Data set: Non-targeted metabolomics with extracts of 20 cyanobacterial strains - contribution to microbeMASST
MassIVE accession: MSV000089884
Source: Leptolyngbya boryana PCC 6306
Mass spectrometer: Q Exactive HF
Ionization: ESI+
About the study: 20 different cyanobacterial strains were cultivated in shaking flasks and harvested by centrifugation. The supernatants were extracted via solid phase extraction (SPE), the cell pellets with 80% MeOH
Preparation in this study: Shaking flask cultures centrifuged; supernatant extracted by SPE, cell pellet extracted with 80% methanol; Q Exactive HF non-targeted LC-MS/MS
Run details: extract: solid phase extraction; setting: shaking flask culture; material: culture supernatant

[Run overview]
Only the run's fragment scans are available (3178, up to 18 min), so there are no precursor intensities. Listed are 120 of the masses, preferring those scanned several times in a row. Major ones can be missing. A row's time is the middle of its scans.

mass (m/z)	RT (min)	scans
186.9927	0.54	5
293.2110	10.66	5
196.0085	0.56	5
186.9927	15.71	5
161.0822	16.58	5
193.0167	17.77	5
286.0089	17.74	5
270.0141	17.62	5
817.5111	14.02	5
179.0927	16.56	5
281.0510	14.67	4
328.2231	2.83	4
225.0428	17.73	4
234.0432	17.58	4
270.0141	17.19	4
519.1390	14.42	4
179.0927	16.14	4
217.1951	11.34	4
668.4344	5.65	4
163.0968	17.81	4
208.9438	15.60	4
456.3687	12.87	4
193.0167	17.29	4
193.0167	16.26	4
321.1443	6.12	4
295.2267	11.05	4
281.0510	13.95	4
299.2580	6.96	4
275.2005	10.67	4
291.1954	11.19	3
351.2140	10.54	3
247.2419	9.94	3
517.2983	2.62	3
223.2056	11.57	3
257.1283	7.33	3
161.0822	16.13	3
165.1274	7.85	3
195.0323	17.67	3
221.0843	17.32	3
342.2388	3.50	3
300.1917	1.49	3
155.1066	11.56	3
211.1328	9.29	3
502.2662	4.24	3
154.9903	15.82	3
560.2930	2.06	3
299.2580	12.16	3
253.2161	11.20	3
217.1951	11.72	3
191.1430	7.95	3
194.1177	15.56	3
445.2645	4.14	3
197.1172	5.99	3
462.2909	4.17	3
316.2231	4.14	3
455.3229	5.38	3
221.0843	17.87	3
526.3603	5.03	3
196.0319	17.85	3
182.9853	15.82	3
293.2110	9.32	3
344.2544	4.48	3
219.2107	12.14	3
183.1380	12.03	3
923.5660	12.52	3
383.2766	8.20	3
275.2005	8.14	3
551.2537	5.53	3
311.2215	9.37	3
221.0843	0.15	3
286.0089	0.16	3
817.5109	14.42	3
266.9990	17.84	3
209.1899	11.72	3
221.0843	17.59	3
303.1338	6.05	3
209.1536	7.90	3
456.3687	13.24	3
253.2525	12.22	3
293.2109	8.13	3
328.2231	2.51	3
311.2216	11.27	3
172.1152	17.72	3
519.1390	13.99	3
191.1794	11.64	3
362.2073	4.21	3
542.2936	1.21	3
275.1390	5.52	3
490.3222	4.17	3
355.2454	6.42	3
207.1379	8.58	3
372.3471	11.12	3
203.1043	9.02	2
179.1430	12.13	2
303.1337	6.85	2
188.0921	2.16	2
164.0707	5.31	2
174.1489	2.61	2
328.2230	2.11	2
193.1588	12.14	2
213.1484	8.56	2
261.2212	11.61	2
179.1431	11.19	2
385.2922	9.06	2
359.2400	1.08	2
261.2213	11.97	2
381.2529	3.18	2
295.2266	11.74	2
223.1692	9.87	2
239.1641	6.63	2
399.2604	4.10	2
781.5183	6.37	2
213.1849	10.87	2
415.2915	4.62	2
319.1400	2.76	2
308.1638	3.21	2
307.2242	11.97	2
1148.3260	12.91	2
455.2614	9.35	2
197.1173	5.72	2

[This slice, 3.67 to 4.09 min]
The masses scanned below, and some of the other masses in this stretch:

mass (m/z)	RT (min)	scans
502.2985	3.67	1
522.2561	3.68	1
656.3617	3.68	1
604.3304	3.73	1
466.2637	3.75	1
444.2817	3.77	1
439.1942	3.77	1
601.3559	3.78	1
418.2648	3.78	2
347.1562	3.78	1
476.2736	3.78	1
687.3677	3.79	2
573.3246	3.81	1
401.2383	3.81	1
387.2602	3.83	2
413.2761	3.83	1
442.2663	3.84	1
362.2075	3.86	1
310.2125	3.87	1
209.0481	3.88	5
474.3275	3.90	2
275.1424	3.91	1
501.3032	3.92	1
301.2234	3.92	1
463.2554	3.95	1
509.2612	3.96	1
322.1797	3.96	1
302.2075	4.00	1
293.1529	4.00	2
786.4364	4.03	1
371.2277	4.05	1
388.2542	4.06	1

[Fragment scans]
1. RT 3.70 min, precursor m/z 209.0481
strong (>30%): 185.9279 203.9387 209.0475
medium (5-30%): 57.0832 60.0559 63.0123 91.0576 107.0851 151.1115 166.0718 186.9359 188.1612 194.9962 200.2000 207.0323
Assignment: Reads as inorganic or metal-containing ion. Confidence 0.80.

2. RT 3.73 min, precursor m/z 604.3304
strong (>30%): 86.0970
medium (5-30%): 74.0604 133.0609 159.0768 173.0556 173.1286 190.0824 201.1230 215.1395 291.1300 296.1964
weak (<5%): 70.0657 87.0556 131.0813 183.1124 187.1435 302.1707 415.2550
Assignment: By mass alone: 173.1286 C8H17N2O2+, 159.0768 C6H11N2O3+, 86.0970 C5H12N+, 74.0604 C3H8NO+. Often a marker: 86.0970 (leucine or isoleucine immonium); isomers are possible.

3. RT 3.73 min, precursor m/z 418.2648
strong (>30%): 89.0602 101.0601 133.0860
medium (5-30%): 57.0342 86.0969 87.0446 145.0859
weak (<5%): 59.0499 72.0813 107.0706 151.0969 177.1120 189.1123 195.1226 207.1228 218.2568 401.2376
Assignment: Likely formula C17H36O10 ([M+NH4]+, ion C17H40NO10+). Confidence 0.98. Class: Glycerolipids.
Candidates for C17H36O10 [M+NH4]+, with the chance of each: 0.08 OCCOCCOCCOCCOCCOCC(O)COCCOCCO (in silico) | 0.07 OCCOCCOCCOCCOCC(O)COCCOCCOCCO (in silico) | 0.85 not listed
Peak formulas, by exact mass: m/z 177.1120 C8H17O4+ | m/z 145.0859 C7H13O3+ | m/z 133.0860 C6H13O3+ | m/z 101.0601 C5H9O2+ | m/z 89.0602 C4H9O2+ | m/z 87.0446 C4H7O2+ | m/z 59.0499 C3H7O+ | m/z 57.0342 C3H5O+

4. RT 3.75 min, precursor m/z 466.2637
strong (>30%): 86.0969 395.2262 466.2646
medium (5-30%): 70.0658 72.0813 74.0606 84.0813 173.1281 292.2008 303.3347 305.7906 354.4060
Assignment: Likely formula C20H37N5O6 ([M+Na]+, ion C20H37N5NaO6+). This ion alone may not settle the call. Confidence 0.71.
Peak formulas, by exact mass: m/z 466.2646 C20H37N5NaO6+ precursor | m/z 292.2008 C14H27N3NaO2+ (C6H10N2O4 lost) | m/z 173.1281 C8H17N2O2+ | m/z 86.0969 C5H12N+ | m/z 84.0813 C5H10N+ | m/z 74.0606 C3H8NO+ | m/z 72.0813 C4H10N+ | m/z 70.0658 C4H8N+

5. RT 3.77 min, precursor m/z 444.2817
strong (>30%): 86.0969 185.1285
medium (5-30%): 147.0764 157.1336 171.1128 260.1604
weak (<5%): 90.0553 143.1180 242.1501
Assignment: Elutes with scan 4, and together they fit one molecule, C20H37N5O6, as [M+Na]+ there and [M+H]+ here. That would make the ion C20H38N5O6+.
Peak formulas, by exact mass: m/z 260.1604 C11H22N3O4+ (C9H16N2O2 lost) | m/z 185.1285 C9H17N2O2+ | m/z 171.1128 C8H15N2O2+ | m/z 157.1336 C8H17N2O+ | m/z 147.0764 C5H11N2O3+ | m/z 86.0969 C5H12N+

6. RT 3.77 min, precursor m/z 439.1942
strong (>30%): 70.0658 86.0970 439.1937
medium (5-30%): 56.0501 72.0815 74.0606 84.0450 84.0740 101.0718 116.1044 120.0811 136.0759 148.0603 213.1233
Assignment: Elutes with scan 3, and together they fit one molecule, C17H36O10, as [M+NH4]+ there and [M+K]+ here. From this scan alone: By mass alone: 136.0759 C8H10NO+, 120.0811 C8H10N+, 86.0970 C5H12N+, 84.0450 C4H6NO+, 74.0606 C3H8NO+, 70.0658 C4H8N+. Often a marker: 136.0759 (tyrosine immonium), 86.0970 (leucine or isoleucine immonium), 84.0450 (glutamate or glutamine fragment); isomers are possible.

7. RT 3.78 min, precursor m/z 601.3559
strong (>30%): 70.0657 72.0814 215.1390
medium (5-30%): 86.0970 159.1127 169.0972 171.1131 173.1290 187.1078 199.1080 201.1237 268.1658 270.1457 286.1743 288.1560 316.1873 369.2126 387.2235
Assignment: Candidate ion formulas, none certain: C27H49N6O9+, score 0.13. By mass alone: 173.1290 C8H17N2O2+, 171.1131 C8H15N2O2+, 169.0972 C8H13N2O2+, 86.0970 C5H12N+, 72.0814 C4H10N+, 70.0657 C4H8N+. Often a marker: 70.0657 (proline immonium); isomers are possible.

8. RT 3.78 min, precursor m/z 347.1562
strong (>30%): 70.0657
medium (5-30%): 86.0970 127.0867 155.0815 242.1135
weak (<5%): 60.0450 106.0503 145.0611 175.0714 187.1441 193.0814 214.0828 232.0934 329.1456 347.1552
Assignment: Likely formula C13H22N4O7 ([M+H]+, ion C13H23N4O7+). Confidence 1.00.
Candidates for C13H22N4O7 [M+H]+, with the chance of each: 0.21 O=C(CNC(=O)C1CCCN1)NC(CO)C(=O)NC(CO)C(=O)O (in silico) | 0.79 not listed
Peak formulas, by exact mass: m/z 347.1552 C13H23N4O7+ precursor | m/z 242.1135 C10H16N3O4+ (C3H7NO3 lost) | m/z 232.0934 C8H14N3O5+ (C5H9NO2 lost) | m/z 175.0714 C6H11N2O4+ (C7H12N2O3 lost) | m/z 155.0815 C7H11N2O2+ (C6H12N2O5 lost) | m/z 145.0611 C5H9N2O3+ | m/z 127.0867 C6H11N2O+ | m/z 86.0970 C5H12N+ | m/z 70.0657 C4H8N+

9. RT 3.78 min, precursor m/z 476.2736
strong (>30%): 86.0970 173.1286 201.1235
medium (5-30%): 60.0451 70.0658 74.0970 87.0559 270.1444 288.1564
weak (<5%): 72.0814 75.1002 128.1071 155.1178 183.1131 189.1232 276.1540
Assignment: By mass alone: 173.1286 C8H17N2O2+, 87.0559 C3H7N2O+, 86.0970 C5H12N+, 74.0970 C4H12N+. Often a marker: 86.0970 (leucine or isoleucine immonium); isomers are possible.

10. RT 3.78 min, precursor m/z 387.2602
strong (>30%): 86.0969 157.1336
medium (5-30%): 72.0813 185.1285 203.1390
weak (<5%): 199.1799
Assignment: Likely formula C18H34N4O5 ([M+H]+, ion C18H35N4O5+). Confidence 0.94.
Candidates for C18H34N4O5 [M+H]+, with the chance of each: 0.05 CCC(C)C(N)C(=O)NC(C)C(=O)NC(C)C(=O)NC(C(=O)O)C(C)CC | 0.04 CC(C)CC(N)C(=O)NC(C)C(=O)NC(C)C(=O)NC(CC(C)C)C(=O)O (in silico) | 0.04 CC(C)CC(NC(=O)C(C)NC(=O)C(CC(C)C)NC(=O)C(C)N)C(=O)O | 0.87 not listed
Peak formulas, by exact mass: m/z 203.1390 C9H19N2O3+ (C9H16N2O2 lost) | m/z 185.1285 C9H17N2O2+ | m/z 157.1336 C8H17N2O+ | m/z 86.0969 C5H12N+ | m/z 72.0813 C4H10N+

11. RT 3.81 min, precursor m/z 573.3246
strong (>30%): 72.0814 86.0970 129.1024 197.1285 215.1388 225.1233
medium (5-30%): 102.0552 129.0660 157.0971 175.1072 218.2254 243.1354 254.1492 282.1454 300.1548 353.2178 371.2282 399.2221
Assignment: By mass alone: 129.1024 C6H13N2O+, 129.0660 C5H9N2O2+, 102.0552 C4H8NO2+, 86.0970 C5H12N+, 72.0814 C4H10N+. Often a marker: 86.0970 (leucine or isoleucine immonium); isomers are possible.

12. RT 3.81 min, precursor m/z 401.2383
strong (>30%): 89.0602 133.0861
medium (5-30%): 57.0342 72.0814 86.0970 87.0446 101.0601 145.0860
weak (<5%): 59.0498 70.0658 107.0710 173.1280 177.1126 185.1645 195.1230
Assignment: Elutes with scan 3, and the two masses fit one molecule, C17H36O10, as [M+NH4]+ there and [M+H]+ here. Without that clue: By mass alone: 145.0860 C7H13O3+, 133.0861 C6H13O3+, 101.0601 C5H9O2+, 89.0602 C4H9O2+, 87.0446 C4H7O2+, 86.0970 C5H12N+, 72.0814 C4H10N+. Often a marker: 133.0861 (polyethylene glycol unit), 89.0602 (polyethylene glycol unit), 86.0970 (leucine or isoleucine immonium); isomers are possible.

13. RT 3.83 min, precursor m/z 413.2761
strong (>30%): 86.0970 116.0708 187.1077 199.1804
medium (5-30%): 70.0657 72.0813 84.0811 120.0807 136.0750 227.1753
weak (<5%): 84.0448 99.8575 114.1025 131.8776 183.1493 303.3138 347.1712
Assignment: Likely formula C20H36N4O5 ([M+H]+, ion C20H37N4O5+). Confidence 0.98.
Candidates for C20H36N4O5 [M+H]+, with the chance of each: 0.18 CC(C)CC(N)C(=O)NC(CC(C)C)C(=O)NC(C)C(=O)N1CCCC1C(=O)O | 0.04 CCC(C)C(N)C(=O)NC(CC(C)C)C(=O)NC(C)C(=O)N1CCCC1C(=O)O | 0.04 CCC(C)C(NC(=O)C(N)CC(C)C)C(=O)NC(C)C(=O)N1CCCC1C(=O)O (in silico) | 0.74 not listed
Peak formulas, by exact mass: m/z 227.1753 C12H23N2O2+ (C8H14N2O3 lost) | m/z 199.1804 C11H23N2O+ | m/z 187.1077 C8H15N2O3+ | m/z 120.0807 C8H10N+ | m/z 116.0708 C5H10NO2+ | m/z 114.1025 C5H12N3+ | m/z 86.0970 C5H12N+ | m/z 84.0811 C5H10N+ | m/z 72.0813 C4H10N+ | m/z 70.0657 C4H8N+

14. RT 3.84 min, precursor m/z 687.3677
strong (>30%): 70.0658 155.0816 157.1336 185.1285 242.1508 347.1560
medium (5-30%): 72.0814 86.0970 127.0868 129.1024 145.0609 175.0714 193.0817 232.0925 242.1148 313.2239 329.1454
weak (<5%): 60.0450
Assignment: By mass alone: 157.1336 C8H17N2O+, 155.0816 C7H11N2O2+, 145.0609 C5H9N2O3+, 129.1024 C6H13N2O+, 127.0868 C6H11N2O+, 86.0970 C5H12N+, 72.0814 C4H10N+, 70.0658 C4H8N+. Often a marker: 86.0970 (leucine or isoleucine immonium), 70.0658 (proline immonium); isomers are possible.

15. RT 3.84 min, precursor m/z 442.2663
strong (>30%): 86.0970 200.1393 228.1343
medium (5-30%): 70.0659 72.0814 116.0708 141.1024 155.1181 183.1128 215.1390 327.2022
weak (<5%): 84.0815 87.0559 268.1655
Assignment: Likely formula C20H35N5O6 ([M+H]+, ion C20H36N5O6+). Confidence 0.90.
Candidates for C20H35N5O6 [M+H]+, with the chance of each: 0.10 CCC(C)C(NC(=O)C(N)CC(N)=O)C(=O)NC(C(=O)N1CCCC1C(=O)O)C(C)C (in silico) | 0.03 CC(C)CC(NC(=O)C(N)CC(N)=O)C(=O)NC(C(=O)N1CCCC1C(=O)O)C(C)C (in silico) | 0.87 not listed
Peak formulas, by exact mass: m/z 228.1343 C10H18N3O3+ | m/z 215.1390 C10H19N2O3+ | m/z 200.1393 C9H18N3O2+ | m/z 183.1128 C9H15N2O2+ | m/z 155.1181 C8H15N2O+ | m/z 141.1024 C7H13N2O+ | m/z 116.0708 C5H10NO2+ | m/z 86.0970 C5H12N+ | m/z 72.0814 C4H10N+ | m/z 70.0659 C4H8N+

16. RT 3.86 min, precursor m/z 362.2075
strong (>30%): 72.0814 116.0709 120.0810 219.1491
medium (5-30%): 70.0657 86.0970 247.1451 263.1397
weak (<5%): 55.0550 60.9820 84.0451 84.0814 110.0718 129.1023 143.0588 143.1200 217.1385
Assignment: Likely formula C19H27N3O4 ([M+H]+, ion C19H28N3O4+). Confidence 0.95.
Candidates for C19H27N3O4 [M+H]+, with the chance of each: 0.17 NCCCCC(=O)NC(Cc1ccccc1)C(=O)N1CCCC1C(=O)O (in silico) | 0.04 Val-Phe-Pro, CC(C)C(N)C(=O)NC(Cc1ccccc1)C(=O)N1CCCC1C(=O)O | 0.79 not listed
Peak formulas, by exact mass: m/z 263.1397 C14H19N2O3+ (C5H9NO lost) | m/z 247.1451 C14H19N2O2+ (C5H9NO2 lost) | m/z 219.1491 C13H19N2O+ (C6H9NO3 lost) | m/z 120.0810 C8H10N+ | m/z 116.0709 C5H10NO2+ | m/z 86.0970 C5H12N+ | m/z 72.0814 C4H10N+ | m/z 70.0657 C4H8N+

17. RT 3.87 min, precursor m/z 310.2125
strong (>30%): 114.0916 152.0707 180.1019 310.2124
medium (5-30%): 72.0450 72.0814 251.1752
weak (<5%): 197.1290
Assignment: The ion is C16H28N3O3+. Confidence 0.98.
Peak formulas, by exact mass: m/z 310.2124 C16H28N3O3+ precursor | m/z 251.1752 C14H23N2O2+ (C2H5NO lost) | m/z 180.1019 C10H14NO2+ (C6H14N2O lost) | m/z 152.0707 C8H10NO2+ (C8H18N2O lost) | m/z 114.0916 C6H12NO+ (C10H16N2O2 lost) | m/z 72.0814 C4H10N+ | m/z 72.0450 C3H6NO+

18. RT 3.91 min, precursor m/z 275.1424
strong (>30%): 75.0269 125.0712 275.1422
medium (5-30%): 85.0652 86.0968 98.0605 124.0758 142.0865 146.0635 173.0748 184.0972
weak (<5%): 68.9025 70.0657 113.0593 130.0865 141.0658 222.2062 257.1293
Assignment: The ion is C12H23N2O3S+. Confidence 0.95.
Peak formulas, by exact mass: m/z 275.1422 C12H23N2O3S+ precursor | m/z 184.0972 C9H14NO3+ (C3H9NS lost) | m/z 173.0748 C7H13N2OS+ (C5H10O2 lost) | m/z 146.0635 C6H12NOS+ (C6H11NO2 lost) | m/z 142.0865 C7H12NO2+ (C5H11NOS lost) | m/z 141.0658 C6H9N2O2+ (C6H14OS lost) | m/z 125.0712 C6H9N2O+ (C6H14O2S lost) | m/z 124.0758 C7H10NO+ (C5H13NO2S lost) | m/z 98.0605 C5H8NO+ (C7H15NO2S lost) | m/z 86.0968 C5H12N+ (C7H11NO3S lost) | m/z 85.0652 C5H9O+ (C7H14N2O2S lost) | m/z 75.0269 C3H7S+

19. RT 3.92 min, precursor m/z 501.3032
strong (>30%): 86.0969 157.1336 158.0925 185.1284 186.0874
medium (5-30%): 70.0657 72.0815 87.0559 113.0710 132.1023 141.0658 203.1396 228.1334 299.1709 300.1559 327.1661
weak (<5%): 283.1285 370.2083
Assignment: Likely formula C22H40N6O7 ([M+H]+, ion C22H41N6O7+). A better scan would help confirm this. Confidence 0.72.
Peak formulas, by exact mass: m/z 300.1559 C13H22N3O5+ | m/z 203.1396 C9H19N2O3+ | m/z 186.0874 C7H12N3O3+ | m/z 185.1284 C9H17N2O2+ | m/z 158.0925 C6H12N3O2+ | m/z 157.1336 C8H17N2O+ | m/z 141.0658 C6H9N2O2+ | m/z 132.1023 C6H14NO2+ | m/z 113.0710 C5H9N2O+ | m/z 87.0559 C3H7N2O+ | m/z 86.0969 C5H12N+ | m/z 72.0815 C4H10N+ | m/z 70.0657 C4H8N+

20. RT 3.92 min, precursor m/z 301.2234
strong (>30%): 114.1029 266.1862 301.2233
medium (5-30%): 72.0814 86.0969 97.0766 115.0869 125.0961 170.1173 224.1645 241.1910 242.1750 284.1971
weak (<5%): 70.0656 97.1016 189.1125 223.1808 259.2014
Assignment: Likely formula C14H28N4O3 ([M+H]+, ion C14H29N4O3+). Confidence 0.92.
Candidates for C14H28N4O3 [M+H]+, with the chance of each: 0.22 N=C(N)NCCCCNC(=O)CCCCCCCC(=O)O (in silico) | 0.78 not listed
Peak formulas, by exact mass: m/z 301.2233 C14H29N4O3+ precursor | m/z 284.1971 C14H26N3O3+ (NH3 lost) | m/z 266.1862 C14H24N3O2+ (H2O + NH3 lost) | m/z 259.2014 C13H27N2O3+ (CH2N2 lost) | m/z 242.1750 C13H24NO3+ (CH5N3 lost) | m/z 241.1910 C13H25N2O2+ (CH4N2O lost) | m/z 224.1645 C13H22NO2+ (CH7N3O lost) | m/z 223.1808 C13H23N2O+ (CH6N2O2 lost) | m/z 170.1173 C9H16NO2+ (C5H13N3O lost) | m/z 125.0961 C8H13O+ (C6H16N4O2 lost) | m/z 115.0869 C5H11N2O+ (C9H18N2O2 lost) | m/z 114.1029 C5H12N3+ (C9H17NO3 lost) | m/z 97.1016 C7H13+ | m/z 97.0766 C5H9N2+ | m/z 86.0969 C5H12N+ | m/z 72.0814 C4H10N+ | m/z 70.0656 C4H8N+

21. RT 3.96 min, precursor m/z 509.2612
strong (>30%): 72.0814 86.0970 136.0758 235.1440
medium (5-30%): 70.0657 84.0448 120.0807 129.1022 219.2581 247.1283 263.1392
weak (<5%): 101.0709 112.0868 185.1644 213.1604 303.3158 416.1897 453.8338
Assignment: Likely formula C24H36N4O8 ([M+H]+, ion C24H37N4O8+). Confidence 0.94.
Candidates for C24H36N4O8 [M+H]+, with the chance of each: 0.13 CC(C)CC(NC(=O)C(CC(=O)O)NC(=O)C(Cc1ccc(O)cc1)NC(=O)C(N)C(C)C)C(=O)O (in silico) | 0.03 CCC(C)C(NC(=O)C(CC(=O)O)NC(=O)C(Cc1ccc(O)cc1)NC(=O)C(N)C(C)C)C(=O)O (in silico) | 0.84 not listed
Peak formulas, by exact mass: m/z 263.1392 C14H19N2O3+ | m/z 235.1440 C13H19N2O2+ | m/z 213.1604 C11H21N2O2+ | m/z 136.0758 C8H10NO+ | m/z 129.1022 C6H13N2O+ | m/z 120.0807 C8H10N+ | m/z 101.0709 C4H9N2O+ | m/z 86.0970 C5H12N+ | m/z 84.0448 C4H6NO+ | m/z 72.0814 C4H10N+ | m/z 70.0657 C4H8N+

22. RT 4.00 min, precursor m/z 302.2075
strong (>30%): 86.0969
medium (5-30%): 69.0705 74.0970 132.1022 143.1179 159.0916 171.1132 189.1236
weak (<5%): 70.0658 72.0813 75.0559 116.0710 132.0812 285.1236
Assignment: Likely formula C14H27N3O4 ([M+H]+, ion C14H28N3O4+). Confidence 0.98.
Candidates for C14H27N3O4 [M+H]+, with the chance of each: 0.13 CC(C)CC(N)C(=O)NCC(=O)NC(CC(C)C)C(=O)O | 0.08 Leu-Gly-Ile, CCC(C)C(NC(=O)CNC(=O)C(N)CC(C)C)C(=O)O | 0.07 Ile-Gly-Leu, CCC(C)C(N)C(=O)NCC(=O)NC(CC(C)C)C(=O)O | 0.05 Ile-Gly-Ile, CCC(C)C(N)C(=O)NCC(=O)NC(C(=O)O)C(C)CC | 0.67 not listed
Peak formulas, by exact mass: m/z 189.1236 C8H17N2O3+ (C6H11NO lost) | m/z 171.1132 C8H15N2O2+ (C6H13NO2 lost) | m/z 159.0916 C10H11N2+ | m/z 143.1179 C7H15N2O+ (C7H13NO3 lost) | m/z 132.1022 C6H14NO2+ (C8H14N2O2 lost) | m/z 86.0969 C5H12N+ | m/z 74.0970 C4H12N+ | m/z 69.0705 C5H9+

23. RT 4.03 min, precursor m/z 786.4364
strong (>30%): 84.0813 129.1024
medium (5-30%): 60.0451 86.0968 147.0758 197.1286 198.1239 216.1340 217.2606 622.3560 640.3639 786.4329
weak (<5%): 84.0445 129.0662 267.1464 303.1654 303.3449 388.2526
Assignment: By mass alone: 129.1024 C6H13N2O+, 86.0968 C5H12N+, 84.0813 C5H10N+. Often a marker: 84.0813 (lysine or pipecolate immonium); isomers are possible.

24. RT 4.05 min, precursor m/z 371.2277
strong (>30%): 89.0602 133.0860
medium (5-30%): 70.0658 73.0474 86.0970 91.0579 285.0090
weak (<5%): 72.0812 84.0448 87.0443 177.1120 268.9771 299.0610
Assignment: By mass alone: 133.0860 C6H13O3+, 89.0602 C4H9O2+, 86.0970 C5H12N+. Often a marker: 133.0860 (polyethylene glycol unit), 89.0602 (polyethylene glycol unit); isomers are possible.

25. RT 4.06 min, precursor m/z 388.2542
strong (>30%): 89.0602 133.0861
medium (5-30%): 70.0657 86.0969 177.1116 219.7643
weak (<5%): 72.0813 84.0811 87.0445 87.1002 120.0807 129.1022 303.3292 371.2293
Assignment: [M+NH4]+ of C16H34O9, probably Octaethylene glycol, OCCOCCOCCOCCOCCOCCOCCOCCO. Confidence 0.90.
Candidates for C16H34O9 [M+NH4]+, with the chance of each: 0.90 Octaethylene glycol, OCCOCCOCCOCCOCCOCCOCCOCCO | 0.10 not listed
Peak formulas, by exact mass: m/z 133.0861 C6H13O3+ (piece *CCOCCOCCO) | m/z 89.0602 C4H9O2+ (piece *CCOCCO)

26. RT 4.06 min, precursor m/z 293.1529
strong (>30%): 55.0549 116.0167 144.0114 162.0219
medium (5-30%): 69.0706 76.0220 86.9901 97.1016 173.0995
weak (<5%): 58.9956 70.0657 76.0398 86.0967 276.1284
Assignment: The ion is C12H25N2O4S+. Confidence 0.98.
Candidates for C12H24N2O4S [M+H]+, with the chance of each: 0.43 S-(1-hydroxy-3-methylhexan-3-yl)-cysteinylglycine, CCCC(C)(CCO)SCC(N)C(=O)NCC(=O)O | 0.06 CCCC(SCC(N)C(=O)NCC(=O)O)C(C)CO | 0.03 CCCC(C)(CCO)NC(CS)C(=O)NCC(=O)O | 0.48 not listed
Peak formulas, by exact mass: m/z 173.0995 C9H17OS+ (C3H8N2O3 lost) | m/z 162.0219 C5H8NO3S+ (C7H17NO lost) | m/z 144.0114 C5H6NO2S+ | m/z 116.0167 C4H6NOS+ (C8H19NO3 lost) | m/z 97.1016 C7H13+ (C5H12N2O4S lost) | m/z 86.9901 C3H3OS+ | m/z 76.0220 C2H6NS+ | m/z 69.0706 C5H9+ | m/z 58.9956 C2H3S+ | m/z 55.0549 C4H7+

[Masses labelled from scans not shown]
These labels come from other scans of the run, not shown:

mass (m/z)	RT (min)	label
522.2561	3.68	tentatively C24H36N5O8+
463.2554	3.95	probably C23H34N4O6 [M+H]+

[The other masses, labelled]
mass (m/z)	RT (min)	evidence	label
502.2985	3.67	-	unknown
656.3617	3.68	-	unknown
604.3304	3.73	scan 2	unknown
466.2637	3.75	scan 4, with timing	probably [M+Na]+ of the molecule that gives 444.2817 (C20H37N5O6)
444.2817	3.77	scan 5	probably C20H37N5O6 [M+H]+
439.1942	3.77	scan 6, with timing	probably [M+K]+ of the molecule that gives 418.2648 (C17H36O10), in a PEG-type series, so probably a contaminant
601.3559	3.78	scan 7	unknown
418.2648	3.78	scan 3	probably C17H36O10 [M+NH4]+, in a PEG-type series, so probably a contaminant
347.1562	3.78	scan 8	probably C13H22N4O7 [M+H]+
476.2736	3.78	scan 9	unknown
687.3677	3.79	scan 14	unknown
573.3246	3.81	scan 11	unknown
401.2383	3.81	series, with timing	probably [M+H]+ of the molecule that gives 418.2648 (C17H36O10), in a PEG-type series, so probably a contaminant
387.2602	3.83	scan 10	probably C18H34N4O5 [M+H]+
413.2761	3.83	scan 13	probably C20H36N4O5 [M+H]+
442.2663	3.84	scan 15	probably C20H35N5O6 [M+H]+
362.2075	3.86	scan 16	probably C19H27N3O4 [M+H]+
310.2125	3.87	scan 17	C16H28N3O3+
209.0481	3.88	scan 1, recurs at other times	probably an inorganic or metal-containing ion (perhaps background, or a peak's tail)
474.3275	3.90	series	probably a PEG-type polymer or detergent, one of a series 44.026 Da apart in neutral mass
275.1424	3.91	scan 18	C12H23N2O3S+
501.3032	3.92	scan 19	probably C22H40N6O7 [M+H]+
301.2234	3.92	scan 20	probably C14H28N4O3 [M+H]+
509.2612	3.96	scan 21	probably C24H36N4O8 [M+H]+
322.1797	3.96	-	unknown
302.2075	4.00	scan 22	probably C14H27N3O4 [M+H]+
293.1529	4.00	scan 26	C12H25N2O4S+
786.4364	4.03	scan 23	unknown
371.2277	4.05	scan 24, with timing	probably [M+H]+ of the molecule that gives 388.2542 (likely Octaethylene glycol), usually a lab contaminant
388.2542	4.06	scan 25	likely Octaethylene glycol, C16H34O9 [M+NH4]+, usually a lab contaminant

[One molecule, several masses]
- At 3.77 min, 2 masses probably come from one molecule, C20H37N5O6: 444.2817 [M+H]+ and 466.2637 [M+Na]+.
- At 3.78 min, 3 masses probably come from one molecule, C17H36O10, in a PEG-type series, so probably a contaminant: 418.2648 [M+NH4]+, 401.2383 [M+H]+ and 439.1942 [M+K]+.
- At 4.06 min, 2 masses probably come from one molecule, likely Octaethylene glycol (C16H34O9), usually a lab contaminant: 388.2542 [M+NH4]+ and 371.2277 [M+H]+.